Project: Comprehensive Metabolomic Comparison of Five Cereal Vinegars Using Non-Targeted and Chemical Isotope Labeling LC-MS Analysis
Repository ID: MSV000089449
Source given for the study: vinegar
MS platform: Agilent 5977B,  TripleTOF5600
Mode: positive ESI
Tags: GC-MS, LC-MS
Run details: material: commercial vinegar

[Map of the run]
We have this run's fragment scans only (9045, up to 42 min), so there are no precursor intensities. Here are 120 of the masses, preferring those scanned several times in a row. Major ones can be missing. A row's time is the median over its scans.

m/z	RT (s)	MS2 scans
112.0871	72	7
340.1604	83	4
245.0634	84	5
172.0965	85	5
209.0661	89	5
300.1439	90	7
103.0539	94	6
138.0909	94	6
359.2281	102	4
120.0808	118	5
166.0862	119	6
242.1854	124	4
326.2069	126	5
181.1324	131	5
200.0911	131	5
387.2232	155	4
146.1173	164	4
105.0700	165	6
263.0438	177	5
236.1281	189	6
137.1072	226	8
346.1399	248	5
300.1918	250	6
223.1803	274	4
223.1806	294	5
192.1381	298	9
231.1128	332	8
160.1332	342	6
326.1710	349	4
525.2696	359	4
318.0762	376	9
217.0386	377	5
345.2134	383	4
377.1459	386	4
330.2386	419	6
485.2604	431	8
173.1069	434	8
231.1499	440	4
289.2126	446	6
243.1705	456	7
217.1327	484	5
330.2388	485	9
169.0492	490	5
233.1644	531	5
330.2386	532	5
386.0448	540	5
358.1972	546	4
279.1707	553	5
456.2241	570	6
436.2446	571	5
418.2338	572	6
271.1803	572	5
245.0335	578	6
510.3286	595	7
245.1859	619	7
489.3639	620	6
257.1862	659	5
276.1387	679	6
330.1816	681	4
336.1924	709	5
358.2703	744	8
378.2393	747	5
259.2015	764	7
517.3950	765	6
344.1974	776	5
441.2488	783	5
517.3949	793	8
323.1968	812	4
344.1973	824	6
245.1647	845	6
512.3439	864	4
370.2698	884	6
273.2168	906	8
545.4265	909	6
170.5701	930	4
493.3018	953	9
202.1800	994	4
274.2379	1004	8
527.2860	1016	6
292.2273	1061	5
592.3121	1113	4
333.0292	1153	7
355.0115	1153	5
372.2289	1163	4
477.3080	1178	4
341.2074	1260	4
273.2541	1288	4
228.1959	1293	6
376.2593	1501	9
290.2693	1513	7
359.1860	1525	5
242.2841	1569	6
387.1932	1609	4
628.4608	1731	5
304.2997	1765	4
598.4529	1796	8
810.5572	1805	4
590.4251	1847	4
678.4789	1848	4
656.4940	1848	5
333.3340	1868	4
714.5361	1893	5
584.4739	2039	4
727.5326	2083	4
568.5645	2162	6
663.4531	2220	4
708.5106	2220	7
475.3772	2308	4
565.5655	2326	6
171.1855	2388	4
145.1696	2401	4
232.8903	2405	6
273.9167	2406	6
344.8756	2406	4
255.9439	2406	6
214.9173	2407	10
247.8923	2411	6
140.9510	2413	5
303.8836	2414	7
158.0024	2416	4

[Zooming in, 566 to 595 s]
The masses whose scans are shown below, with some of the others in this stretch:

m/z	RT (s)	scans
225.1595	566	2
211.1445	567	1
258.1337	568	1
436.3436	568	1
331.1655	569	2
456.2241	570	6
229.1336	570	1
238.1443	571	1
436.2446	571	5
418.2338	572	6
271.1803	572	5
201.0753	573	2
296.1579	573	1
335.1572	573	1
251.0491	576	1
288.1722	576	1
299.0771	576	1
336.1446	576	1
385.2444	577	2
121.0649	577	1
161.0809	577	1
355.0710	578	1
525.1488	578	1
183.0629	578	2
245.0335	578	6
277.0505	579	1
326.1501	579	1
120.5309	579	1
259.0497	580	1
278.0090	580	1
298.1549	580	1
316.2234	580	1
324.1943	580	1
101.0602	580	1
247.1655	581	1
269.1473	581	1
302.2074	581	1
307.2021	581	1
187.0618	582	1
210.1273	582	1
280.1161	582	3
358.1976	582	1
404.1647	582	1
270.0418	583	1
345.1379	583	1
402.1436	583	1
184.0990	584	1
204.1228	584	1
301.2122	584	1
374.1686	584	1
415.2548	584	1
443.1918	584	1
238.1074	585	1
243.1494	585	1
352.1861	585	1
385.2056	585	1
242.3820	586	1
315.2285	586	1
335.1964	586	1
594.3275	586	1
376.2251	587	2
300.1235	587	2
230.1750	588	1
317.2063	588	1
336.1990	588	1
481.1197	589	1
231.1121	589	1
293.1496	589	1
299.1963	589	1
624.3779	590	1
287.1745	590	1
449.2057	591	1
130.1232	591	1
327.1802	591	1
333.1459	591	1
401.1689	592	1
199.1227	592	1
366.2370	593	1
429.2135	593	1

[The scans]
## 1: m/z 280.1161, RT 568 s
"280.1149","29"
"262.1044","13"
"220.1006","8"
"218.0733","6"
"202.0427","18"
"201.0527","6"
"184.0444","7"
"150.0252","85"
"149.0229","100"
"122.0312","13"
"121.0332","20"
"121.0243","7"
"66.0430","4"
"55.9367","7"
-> Best ion formula, uncertain: C12H19NNaO5+. Another ion of the same compound would help confirm this.

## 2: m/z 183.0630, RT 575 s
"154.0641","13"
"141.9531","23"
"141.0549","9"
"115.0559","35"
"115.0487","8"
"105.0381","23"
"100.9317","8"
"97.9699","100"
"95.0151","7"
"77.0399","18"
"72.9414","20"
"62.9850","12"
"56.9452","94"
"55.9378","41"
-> The ion is C7H12NaO4+. Another ion of the same compound would help confirm this. Much of the strong signal is not assigned to this ion.

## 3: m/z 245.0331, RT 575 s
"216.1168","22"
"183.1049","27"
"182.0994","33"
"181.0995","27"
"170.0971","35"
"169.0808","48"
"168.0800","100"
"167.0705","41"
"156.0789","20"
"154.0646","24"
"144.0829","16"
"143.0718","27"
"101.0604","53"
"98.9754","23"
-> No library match. No formula scored well. Mass differences fit C6H10O4 to 98.9754. Small ions: 101.0604 C5H9O2+.

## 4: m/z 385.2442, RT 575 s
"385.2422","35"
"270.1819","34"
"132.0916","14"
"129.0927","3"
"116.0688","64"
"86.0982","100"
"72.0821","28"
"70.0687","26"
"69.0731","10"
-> The ion is C18H33N4O5+. A better scan would help confirm this.

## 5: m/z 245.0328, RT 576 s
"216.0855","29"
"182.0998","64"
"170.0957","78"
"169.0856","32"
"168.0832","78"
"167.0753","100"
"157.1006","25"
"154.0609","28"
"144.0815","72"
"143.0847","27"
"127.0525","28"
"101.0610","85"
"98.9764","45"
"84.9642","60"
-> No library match. No formula scored well. Mass differences fit C6H10O4 to 98.9764. Small ions: 154.0609 C6H8N3O2+, 101.0610 C5H9O2+.

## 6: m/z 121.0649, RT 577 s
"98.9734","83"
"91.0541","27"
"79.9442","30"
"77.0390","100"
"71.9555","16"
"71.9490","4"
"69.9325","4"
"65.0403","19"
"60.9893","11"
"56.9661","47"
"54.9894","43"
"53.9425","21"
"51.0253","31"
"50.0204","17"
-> The ion is C8H9O+. Much of the strong signal is not assigned to this ion.

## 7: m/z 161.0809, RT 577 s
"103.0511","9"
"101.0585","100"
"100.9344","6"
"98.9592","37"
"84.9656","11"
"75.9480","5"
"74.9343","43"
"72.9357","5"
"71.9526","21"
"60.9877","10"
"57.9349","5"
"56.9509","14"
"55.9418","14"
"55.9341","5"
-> C7H13O4+; most likely C7H12O4 as [M+H]+. No structure assigned. Much of the strong signal is not assigned to this ion.

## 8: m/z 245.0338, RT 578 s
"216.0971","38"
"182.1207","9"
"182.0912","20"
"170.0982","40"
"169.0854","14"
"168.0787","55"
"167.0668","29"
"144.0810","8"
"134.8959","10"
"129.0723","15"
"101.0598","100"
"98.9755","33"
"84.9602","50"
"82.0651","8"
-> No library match. No formula scored well. Mass differences fit C6H10O4 to 98.9755. Small ions: 82.0651 C5H8N+.

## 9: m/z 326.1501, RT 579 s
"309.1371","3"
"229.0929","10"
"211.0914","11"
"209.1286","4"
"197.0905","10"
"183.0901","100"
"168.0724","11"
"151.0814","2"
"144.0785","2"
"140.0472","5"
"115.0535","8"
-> Best ion formula, uncertain: C18H20N3O3+.
Peak assignments: 115.0535: C9H7+; 183.0901: C9H13NO3+•

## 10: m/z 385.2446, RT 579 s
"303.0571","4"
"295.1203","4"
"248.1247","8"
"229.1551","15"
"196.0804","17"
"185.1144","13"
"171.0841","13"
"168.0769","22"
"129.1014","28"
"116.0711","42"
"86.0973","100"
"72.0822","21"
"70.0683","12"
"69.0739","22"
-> C18H33N4O5+; most likely C18H32N4O5 as [M+H]+. No structure assigned.
Peak assignments: 86.0973: C5H12N+; 116.0711: C5H10NO2+; 129.1014: C6H13N2O+; 168.0769: C7H10N3O2+; 229.1551: C11H21N2O3+ (loss of C7H12N2O2); 248.1247: C9H18N3O5+ (loss of C9H15N)
Possible structures for C18H32N4O5 [M+H]+ (probability): CCC(C)C(NC(=O)C(NC(=O)CN)C(C)C)C(=O)N1CCCC1C(=O)O (in silico) 4%; CC(C)CC(N)C(=O)NCC(=O)NC(C(=O)N1CCCC1C(=O)O)C(C)C (in silico) 3%; CC(C)CC(NC(=O)C(NC(=O)CN)C(C)C)C(=O)N1CCCC1C(=O)O (in silico) 3%; other 90%

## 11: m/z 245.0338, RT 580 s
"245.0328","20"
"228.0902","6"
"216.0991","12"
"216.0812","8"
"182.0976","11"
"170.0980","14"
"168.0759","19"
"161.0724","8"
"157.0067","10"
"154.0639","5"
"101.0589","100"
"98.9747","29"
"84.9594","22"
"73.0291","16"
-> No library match. No formula scored well. Small ions: 73.0291 C3H5O2+.

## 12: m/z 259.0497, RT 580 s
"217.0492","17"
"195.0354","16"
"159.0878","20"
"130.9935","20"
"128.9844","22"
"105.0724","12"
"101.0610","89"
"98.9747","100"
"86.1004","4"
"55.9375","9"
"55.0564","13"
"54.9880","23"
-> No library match. No formula scored well. Mass differences fit CH2O2 + H2O to 195.0354. Small ions: 101.0610 C5H9O2+.

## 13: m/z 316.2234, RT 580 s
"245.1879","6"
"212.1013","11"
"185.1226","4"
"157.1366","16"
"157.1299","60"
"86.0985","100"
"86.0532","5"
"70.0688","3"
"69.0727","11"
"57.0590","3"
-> The ion is C15H30N3O4+. A better scan would help confirm this. Much of the strong signal is not assigned to this ion.

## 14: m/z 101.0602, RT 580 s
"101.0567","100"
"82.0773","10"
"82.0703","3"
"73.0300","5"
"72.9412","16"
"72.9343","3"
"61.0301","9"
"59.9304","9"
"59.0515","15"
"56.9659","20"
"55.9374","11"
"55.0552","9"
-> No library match. No formula scored well. Mass differences fit C2H4 to 73.0300, CH2O2 to 55.0552. Small ions: 55.0552 C4H7+.

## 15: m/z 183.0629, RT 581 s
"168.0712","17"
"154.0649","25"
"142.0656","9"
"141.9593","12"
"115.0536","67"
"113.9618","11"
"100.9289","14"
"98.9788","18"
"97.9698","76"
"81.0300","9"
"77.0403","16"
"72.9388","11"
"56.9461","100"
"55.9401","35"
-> Comes out with scan 7, and together they fit one molecule, C7H12O4, as [M+H]+ there and [M+Na]+ here. So this ion is probably C7H12NaO4+.

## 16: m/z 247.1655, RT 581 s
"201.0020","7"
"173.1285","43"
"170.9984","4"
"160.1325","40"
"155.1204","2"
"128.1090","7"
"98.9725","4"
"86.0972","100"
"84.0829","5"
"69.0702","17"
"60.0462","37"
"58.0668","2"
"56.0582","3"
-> C11H23N2O4+; most likely C11H22N2O4 as [M+H]+. No structure assigned. Class: Carboxylic acids and derivatives.
Peak assignments: 69.0702: C5H9+ (loss of C6H14N2O4); 86.0972: C5H12N+ (loss of C6H11NO4); 160.1325: C8H18NO2+ (loss of C3H5NO2); 173.1285: C8H17N2O2+ (loss of C3H6O2)
Possible structures for C11H22N2O4 [M+H]+ (probability): CCOC(=O)C(NC(=O)C(N)CO)C(C)CC (in silico) 19%; other 81%

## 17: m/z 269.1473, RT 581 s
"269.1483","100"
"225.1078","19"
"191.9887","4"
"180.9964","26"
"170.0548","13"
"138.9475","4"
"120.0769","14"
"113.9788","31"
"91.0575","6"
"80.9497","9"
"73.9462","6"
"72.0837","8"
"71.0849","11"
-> Best ion formula, uncertain: C13H21N2O4+. A better scan would help confirm this.

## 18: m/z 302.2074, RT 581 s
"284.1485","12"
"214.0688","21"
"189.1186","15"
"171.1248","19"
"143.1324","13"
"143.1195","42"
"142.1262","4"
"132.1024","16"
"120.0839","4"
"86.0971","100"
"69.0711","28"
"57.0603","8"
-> Best ion formula, uncertain: C14H28N3O4+.
Peak assignments: 69.0711: C5H9+; 86.0971: C5H12N+; 132.1024: C6H14NO2+ (loss of C8H14N2O2)
Possible structures for C14H27N3O4 [M+H]+ (probability): Gly-Ile-Ile, CCC(C)C(NC(=O)C(NC(=O)CN)C(C)CC)C(=O)O 17%; CC(C)CC(N)C(=O)NCC(=O)NC(CC(C)C)C(=O)O 10%; Gly-Leu-Ile, CCC(C)C(NC(=O)C(CC(C)C)NC(=O)CN)C(=O)O 7%; Ile-Gly-Ile, CCC(C)C(N)C(=O)NCC(=O)NC(C(=O)O)C(C)CC 6%; Gly-Ile-Leu, CCC(C)C(NC(=O)CN)C(=O)NC(CC(C)C)C(=O)O 6%; other 54%

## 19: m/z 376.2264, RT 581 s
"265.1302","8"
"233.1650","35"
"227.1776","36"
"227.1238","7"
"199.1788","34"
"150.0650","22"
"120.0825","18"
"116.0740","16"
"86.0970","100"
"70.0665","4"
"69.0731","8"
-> [M+H]+ of C17H33N3O4S; a weak lead is Leu-Ile-Met, CCC(C)C(NC(=O)C(N)CC(C)C)C(=O)NC(CCSC)C(=O)O or something close to it. A better scan would help confirm this.
Peak assignments: 86.0970: C5H12N+; 233.1650: C14H21N2O+

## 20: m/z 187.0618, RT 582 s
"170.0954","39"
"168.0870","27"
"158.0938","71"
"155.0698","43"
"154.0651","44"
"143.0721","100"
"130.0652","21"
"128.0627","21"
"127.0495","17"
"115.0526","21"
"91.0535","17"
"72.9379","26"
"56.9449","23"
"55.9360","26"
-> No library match. No formula scored well. Mass differences fit CO2 to 143.0721. Small ions: 130.0652 C9H8N+.

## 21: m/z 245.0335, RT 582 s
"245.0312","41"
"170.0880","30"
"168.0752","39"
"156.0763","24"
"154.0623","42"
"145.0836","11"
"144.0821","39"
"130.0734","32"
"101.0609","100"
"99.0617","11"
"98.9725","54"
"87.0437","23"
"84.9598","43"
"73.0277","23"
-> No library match. No formula scored well. Small ions: 101.0609 C5H9O2+, 87.0437 C4H7O2+, 73.0277 C3H5O2+.

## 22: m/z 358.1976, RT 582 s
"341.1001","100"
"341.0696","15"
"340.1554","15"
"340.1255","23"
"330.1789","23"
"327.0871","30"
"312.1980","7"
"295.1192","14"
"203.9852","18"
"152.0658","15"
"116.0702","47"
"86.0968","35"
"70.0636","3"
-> The ion is C16H28N3O6+. A better scan would help confirm this.

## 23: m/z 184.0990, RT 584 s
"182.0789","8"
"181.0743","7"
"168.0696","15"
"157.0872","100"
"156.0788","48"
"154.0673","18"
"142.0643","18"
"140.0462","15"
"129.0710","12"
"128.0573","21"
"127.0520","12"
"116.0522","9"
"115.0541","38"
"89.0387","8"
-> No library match. No formula scored well. Small ions: 129.0710 C10H9+, 115.0541 C9H7+.

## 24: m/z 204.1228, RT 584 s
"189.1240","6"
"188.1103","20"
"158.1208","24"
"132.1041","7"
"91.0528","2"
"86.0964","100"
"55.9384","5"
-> Best ion formula, uncertain: C9H18NO4+. Another ion of the same compound would help confirm this.
Peak assignments: 86.0964: C5H12N+ (loss of C4H6O4)

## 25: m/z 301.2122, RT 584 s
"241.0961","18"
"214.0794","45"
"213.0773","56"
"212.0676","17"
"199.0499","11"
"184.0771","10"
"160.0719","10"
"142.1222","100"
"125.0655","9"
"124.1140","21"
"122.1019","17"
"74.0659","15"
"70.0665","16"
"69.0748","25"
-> Best ion formula, uncertain: C15H29N2O4+.

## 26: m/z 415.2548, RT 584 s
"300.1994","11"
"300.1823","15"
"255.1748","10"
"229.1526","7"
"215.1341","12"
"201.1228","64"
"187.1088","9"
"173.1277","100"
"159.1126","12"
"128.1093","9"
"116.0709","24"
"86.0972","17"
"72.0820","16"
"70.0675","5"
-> C19H35N4O6+; most likely C19H34N4O6 as [M+H]+. No structure assigned.
Peak assignments: 72.0820: C4H10N+; 86.0972: C5H12N+; 116.0709: C5H10NO2+; 159.1126: C7H15N2O2+; 173.1277: C8H17N2O2+; 187.1088: C8H15N2O3+; 201.1228: C9H17N2O3+; 300.1823: C15H26NO5+ (loss of C4H9N3O)

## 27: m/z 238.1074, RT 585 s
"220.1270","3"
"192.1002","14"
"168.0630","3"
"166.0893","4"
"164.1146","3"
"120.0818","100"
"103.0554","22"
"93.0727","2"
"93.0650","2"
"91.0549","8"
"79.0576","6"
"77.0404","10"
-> Best ion formula, uncertain: C12H16NO4+. This spectrum alone may not be enough to confirm it.
Peak assignments: 91.0549: C7H7+ (loss of C5H9NO4); 103.0554: C8H7+ (loss of C4H9NO4); 120.0818: C8H10N+ (loss of C4H6O4)

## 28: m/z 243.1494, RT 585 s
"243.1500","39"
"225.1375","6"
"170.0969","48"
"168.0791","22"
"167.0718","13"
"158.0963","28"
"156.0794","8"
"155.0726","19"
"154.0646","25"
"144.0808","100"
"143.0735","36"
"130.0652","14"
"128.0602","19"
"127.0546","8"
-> The ion is C15H19N2O+.
Peak assignments: 127.0546: C10H7+ (loss of C5H12N2O); 130.0652: C9H8N+ (loss of C6H11NO); 143.0735: C10H9N+•; 144.0808: C10H10N+ (loss of C5H9NO); 154.0646: C11H8N+ (loss of C4H11NO); 155.0726: C11H9N+•; 158.0963: C11H12N+ (loss of C4H7NO); 170.0969: C12H12N+ (loss of C3H7NO); 225.1375: C15H17N2+ (loss of H2O); 243.1500: C15H19N2O+ precursor

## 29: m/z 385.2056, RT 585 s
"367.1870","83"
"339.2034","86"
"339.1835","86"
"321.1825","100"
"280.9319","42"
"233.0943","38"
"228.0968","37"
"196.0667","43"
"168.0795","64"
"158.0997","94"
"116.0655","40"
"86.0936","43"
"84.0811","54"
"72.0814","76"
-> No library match. No formula scored well. Small ions: 84.0811 C5H10N+, 72.0814 C4H10N+.

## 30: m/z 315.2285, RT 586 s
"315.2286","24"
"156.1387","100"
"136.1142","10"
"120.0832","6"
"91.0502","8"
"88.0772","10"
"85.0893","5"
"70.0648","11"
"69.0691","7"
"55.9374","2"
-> C16H31N2O4+; most likely C16H30N2O4 as [M+H]+. No structure assigned. Class: Carboxylic acids and derivatives.
Peak assignments: 69.0691: C5H9+; 70.0648: C4H8N+; 91.0502: C2H7N2O2+; 156.1387: C9H18NO+ (loss of C7H13NO3); 315.2286: C16H31N2O4+ precursor

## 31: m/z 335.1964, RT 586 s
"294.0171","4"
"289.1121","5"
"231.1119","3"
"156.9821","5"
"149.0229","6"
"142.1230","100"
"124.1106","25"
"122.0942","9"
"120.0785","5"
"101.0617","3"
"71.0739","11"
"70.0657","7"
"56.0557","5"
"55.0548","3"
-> C18H27N2O4+; most likely C18H26N2O4 as [M+H]+. No structure assigned.
Peak assignments: 70.0657: C4H8N+; 142.1230: C8H16NO+ (loss of C10H11NO3); 149.0229: C8H5O3+ (loss of C10H22N2O)

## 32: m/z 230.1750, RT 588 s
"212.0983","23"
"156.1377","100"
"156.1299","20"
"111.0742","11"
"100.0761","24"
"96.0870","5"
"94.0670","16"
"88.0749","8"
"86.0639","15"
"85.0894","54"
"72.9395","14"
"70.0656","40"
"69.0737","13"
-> C12H24NO3+; most likely C12H23NO3 as [M+H]+. No structure assigned.
Peak assignments: 70.0656: C4H8N+ (loss of C8H16O3); 88.0749: C4H10NO+ (loss of C8H14O2); 100.0761: C5H10NO+ (loss of C7H14O2); 156.1377: C9H18NO+ (loss of C3H6O2)

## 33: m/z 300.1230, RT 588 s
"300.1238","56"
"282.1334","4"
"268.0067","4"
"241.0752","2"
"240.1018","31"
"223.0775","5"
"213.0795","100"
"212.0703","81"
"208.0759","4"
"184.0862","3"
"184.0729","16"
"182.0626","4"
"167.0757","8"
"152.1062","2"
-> C17H18NO4+; most likely C17H17NO4 as [M+H]+. No structure assigned.
Peak assignments: 208.0759: C14H10NO+ (loss of C3H8O3); 212.0703: C13H10NO2+ (loss of C4H8O2); 213.0795: C13H11NO2+•; 240.1018: C15H14NO2+ (loss of C2H4O2); 300.1238: C17H18NO4+ precursor

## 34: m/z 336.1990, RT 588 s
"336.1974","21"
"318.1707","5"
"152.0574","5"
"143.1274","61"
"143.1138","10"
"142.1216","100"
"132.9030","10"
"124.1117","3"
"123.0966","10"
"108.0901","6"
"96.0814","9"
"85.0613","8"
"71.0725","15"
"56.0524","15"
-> Best ion formula, uncertain: C18H27N2O4+. What was isolated is the M+1 isotope of that ion.

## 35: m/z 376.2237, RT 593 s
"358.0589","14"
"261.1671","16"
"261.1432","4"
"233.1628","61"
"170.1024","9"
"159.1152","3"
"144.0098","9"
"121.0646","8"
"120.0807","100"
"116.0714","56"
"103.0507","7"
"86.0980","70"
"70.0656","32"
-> [M+H]+ of C20H29N3O4; a weak lead is Leu-Phe-Pro, CC(C)CC(N)C(=O)NC(Cc1ccccc1)C(=O)N1CCCC1C(=O)O or something close to it.
Peak assignments: 70.0656: C4H8N+; 103.0507: C3H7N2O2+; 116.0714: C5H10NO2+; 120.0807: C8H10N+; 121.0646: C8H9O+
Possible structures for C20H29N3O4 [M+H]+ (probability): Leu-Phe-Pro, CC(C)CC(N)C(=O)NC(Cc1ccccc1)C(=O)N1CCCC1C(=O)O 13%; Ile-Phe-Pro, CCC(C)C(N)C(=O)NC(Cc1ccccc1)C(=O)N1CCCC1C(=O)O 9%; Phe-Leu-Pro, CC(C)CC(NC(=O)C(N)Cc1ccccc1)C(=O)N1CCCC1C(=O)O 4%; Phe-Ile-Pro, CCC(C)C(NC(=O)C(N)Cc1ccccc1)C(=O)N1CCCC1C(=O)O 4%; other 70%

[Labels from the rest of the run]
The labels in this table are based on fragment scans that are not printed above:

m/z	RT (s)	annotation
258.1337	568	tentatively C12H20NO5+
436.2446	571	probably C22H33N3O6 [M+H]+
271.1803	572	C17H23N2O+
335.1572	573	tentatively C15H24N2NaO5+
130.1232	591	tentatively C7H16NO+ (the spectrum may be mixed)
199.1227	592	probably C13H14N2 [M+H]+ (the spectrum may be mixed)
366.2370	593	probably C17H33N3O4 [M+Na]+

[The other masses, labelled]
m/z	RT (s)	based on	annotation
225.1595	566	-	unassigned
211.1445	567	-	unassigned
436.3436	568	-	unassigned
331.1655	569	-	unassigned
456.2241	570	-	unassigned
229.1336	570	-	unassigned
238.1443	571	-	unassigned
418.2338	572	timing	probably [M+H-H2O]+ of the molecule that gives 436.2446 (C22H33N3O6)
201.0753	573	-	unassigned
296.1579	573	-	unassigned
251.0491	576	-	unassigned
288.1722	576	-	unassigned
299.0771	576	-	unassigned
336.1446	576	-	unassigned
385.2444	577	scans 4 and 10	probably C18H32N4O5 [M+H]+
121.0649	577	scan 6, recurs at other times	probably C8H9O+ (the spectrum may be mixed) (perhaps background, or a peak's tail)
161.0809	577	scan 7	probably C7H12O4 [M+H]+ (the spectrum may be mixed)
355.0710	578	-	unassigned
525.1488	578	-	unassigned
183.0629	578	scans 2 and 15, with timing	probably [M+Na]+ of the molecule that gives 161.0809 (C7H12O4)
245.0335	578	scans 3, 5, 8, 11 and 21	unassigned
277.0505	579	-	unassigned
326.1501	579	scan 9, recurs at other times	tentatively C18H20N3O3+ (perhaps background, or a peak's tail)
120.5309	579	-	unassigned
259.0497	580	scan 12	unassigned
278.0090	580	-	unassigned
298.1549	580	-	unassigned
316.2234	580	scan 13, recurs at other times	probably C15H30N3O4+ (the spectrum may be mixed) (perhaps background, or a peak's tail)
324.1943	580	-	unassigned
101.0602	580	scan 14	unassigned
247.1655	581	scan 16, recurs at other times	probably C11H22N2O4 [M+H]+ (perhaps background, or a peak's tail)
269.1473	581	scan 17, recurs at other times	tentatively C13H21N2O4+ (perhaps background, or a peak's tail)
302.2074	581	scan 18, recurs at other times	tentatively C14H28N3O4+ (perhaps background, or a peak's tail)
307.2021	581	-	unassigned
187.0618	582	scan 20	unassigned
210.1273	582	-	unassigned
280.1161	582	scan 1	tentatively C12H19NNaO5+
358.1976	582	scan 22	probably C16H28N3O6+
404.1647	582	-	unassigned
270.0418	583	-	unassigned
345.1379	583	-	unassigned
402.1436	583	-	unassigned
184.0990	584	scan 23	unassigned
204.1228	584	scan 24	tentatively C9H18NO4+
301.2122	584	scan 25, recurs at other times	tentatively C15H29N2O4+ (perhaps background, or a peak's tail)
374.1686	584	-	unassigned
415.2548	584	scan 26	probably C19H34N4O6 [M+H]+
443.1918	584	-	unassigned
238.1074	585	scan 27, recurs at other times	tentatively C12H16NO4+ (perhaps background, or a peak's tail)
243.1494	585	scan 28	C15H19N2O+
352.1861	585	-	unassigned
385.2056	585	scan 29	unassigned
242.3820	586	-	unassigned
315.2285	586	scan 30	probably C16H30N2O4 [M+H]+
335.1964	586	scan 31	probably C18H26N2O4 [M+H]+
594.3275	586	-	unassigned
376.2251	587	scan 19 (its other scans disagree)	tentatively Leu-Ile-Met or an isomer, C17H33N3O4S [M+H]+
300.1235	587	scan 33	probably C17H17NO4 [M+H]+
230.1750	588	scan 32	probably C12H23NO3 [M+H]+
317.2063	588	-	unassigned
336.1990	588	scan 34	perhaps an isotope peak of C18H27N2O4+
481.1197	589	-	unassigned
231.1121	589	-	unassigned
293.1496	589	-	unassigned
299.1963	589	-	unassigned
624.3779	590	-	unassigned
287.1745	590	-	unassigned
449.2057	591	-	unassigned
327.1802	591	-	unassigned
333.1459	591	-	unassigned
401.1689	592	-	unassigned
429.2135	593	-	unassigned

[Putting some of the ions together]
- At 571 s, 2 masses probably come from one molecule, C22H33N3O6: 436.2446 [M+H]+ and 418.2338 [M+H-H2O]+.
- At 577 s, 2 masses probably come from one molecule, C7H12O4: 161.0809 [M+H]+ and 183.0629 [M+Na]+.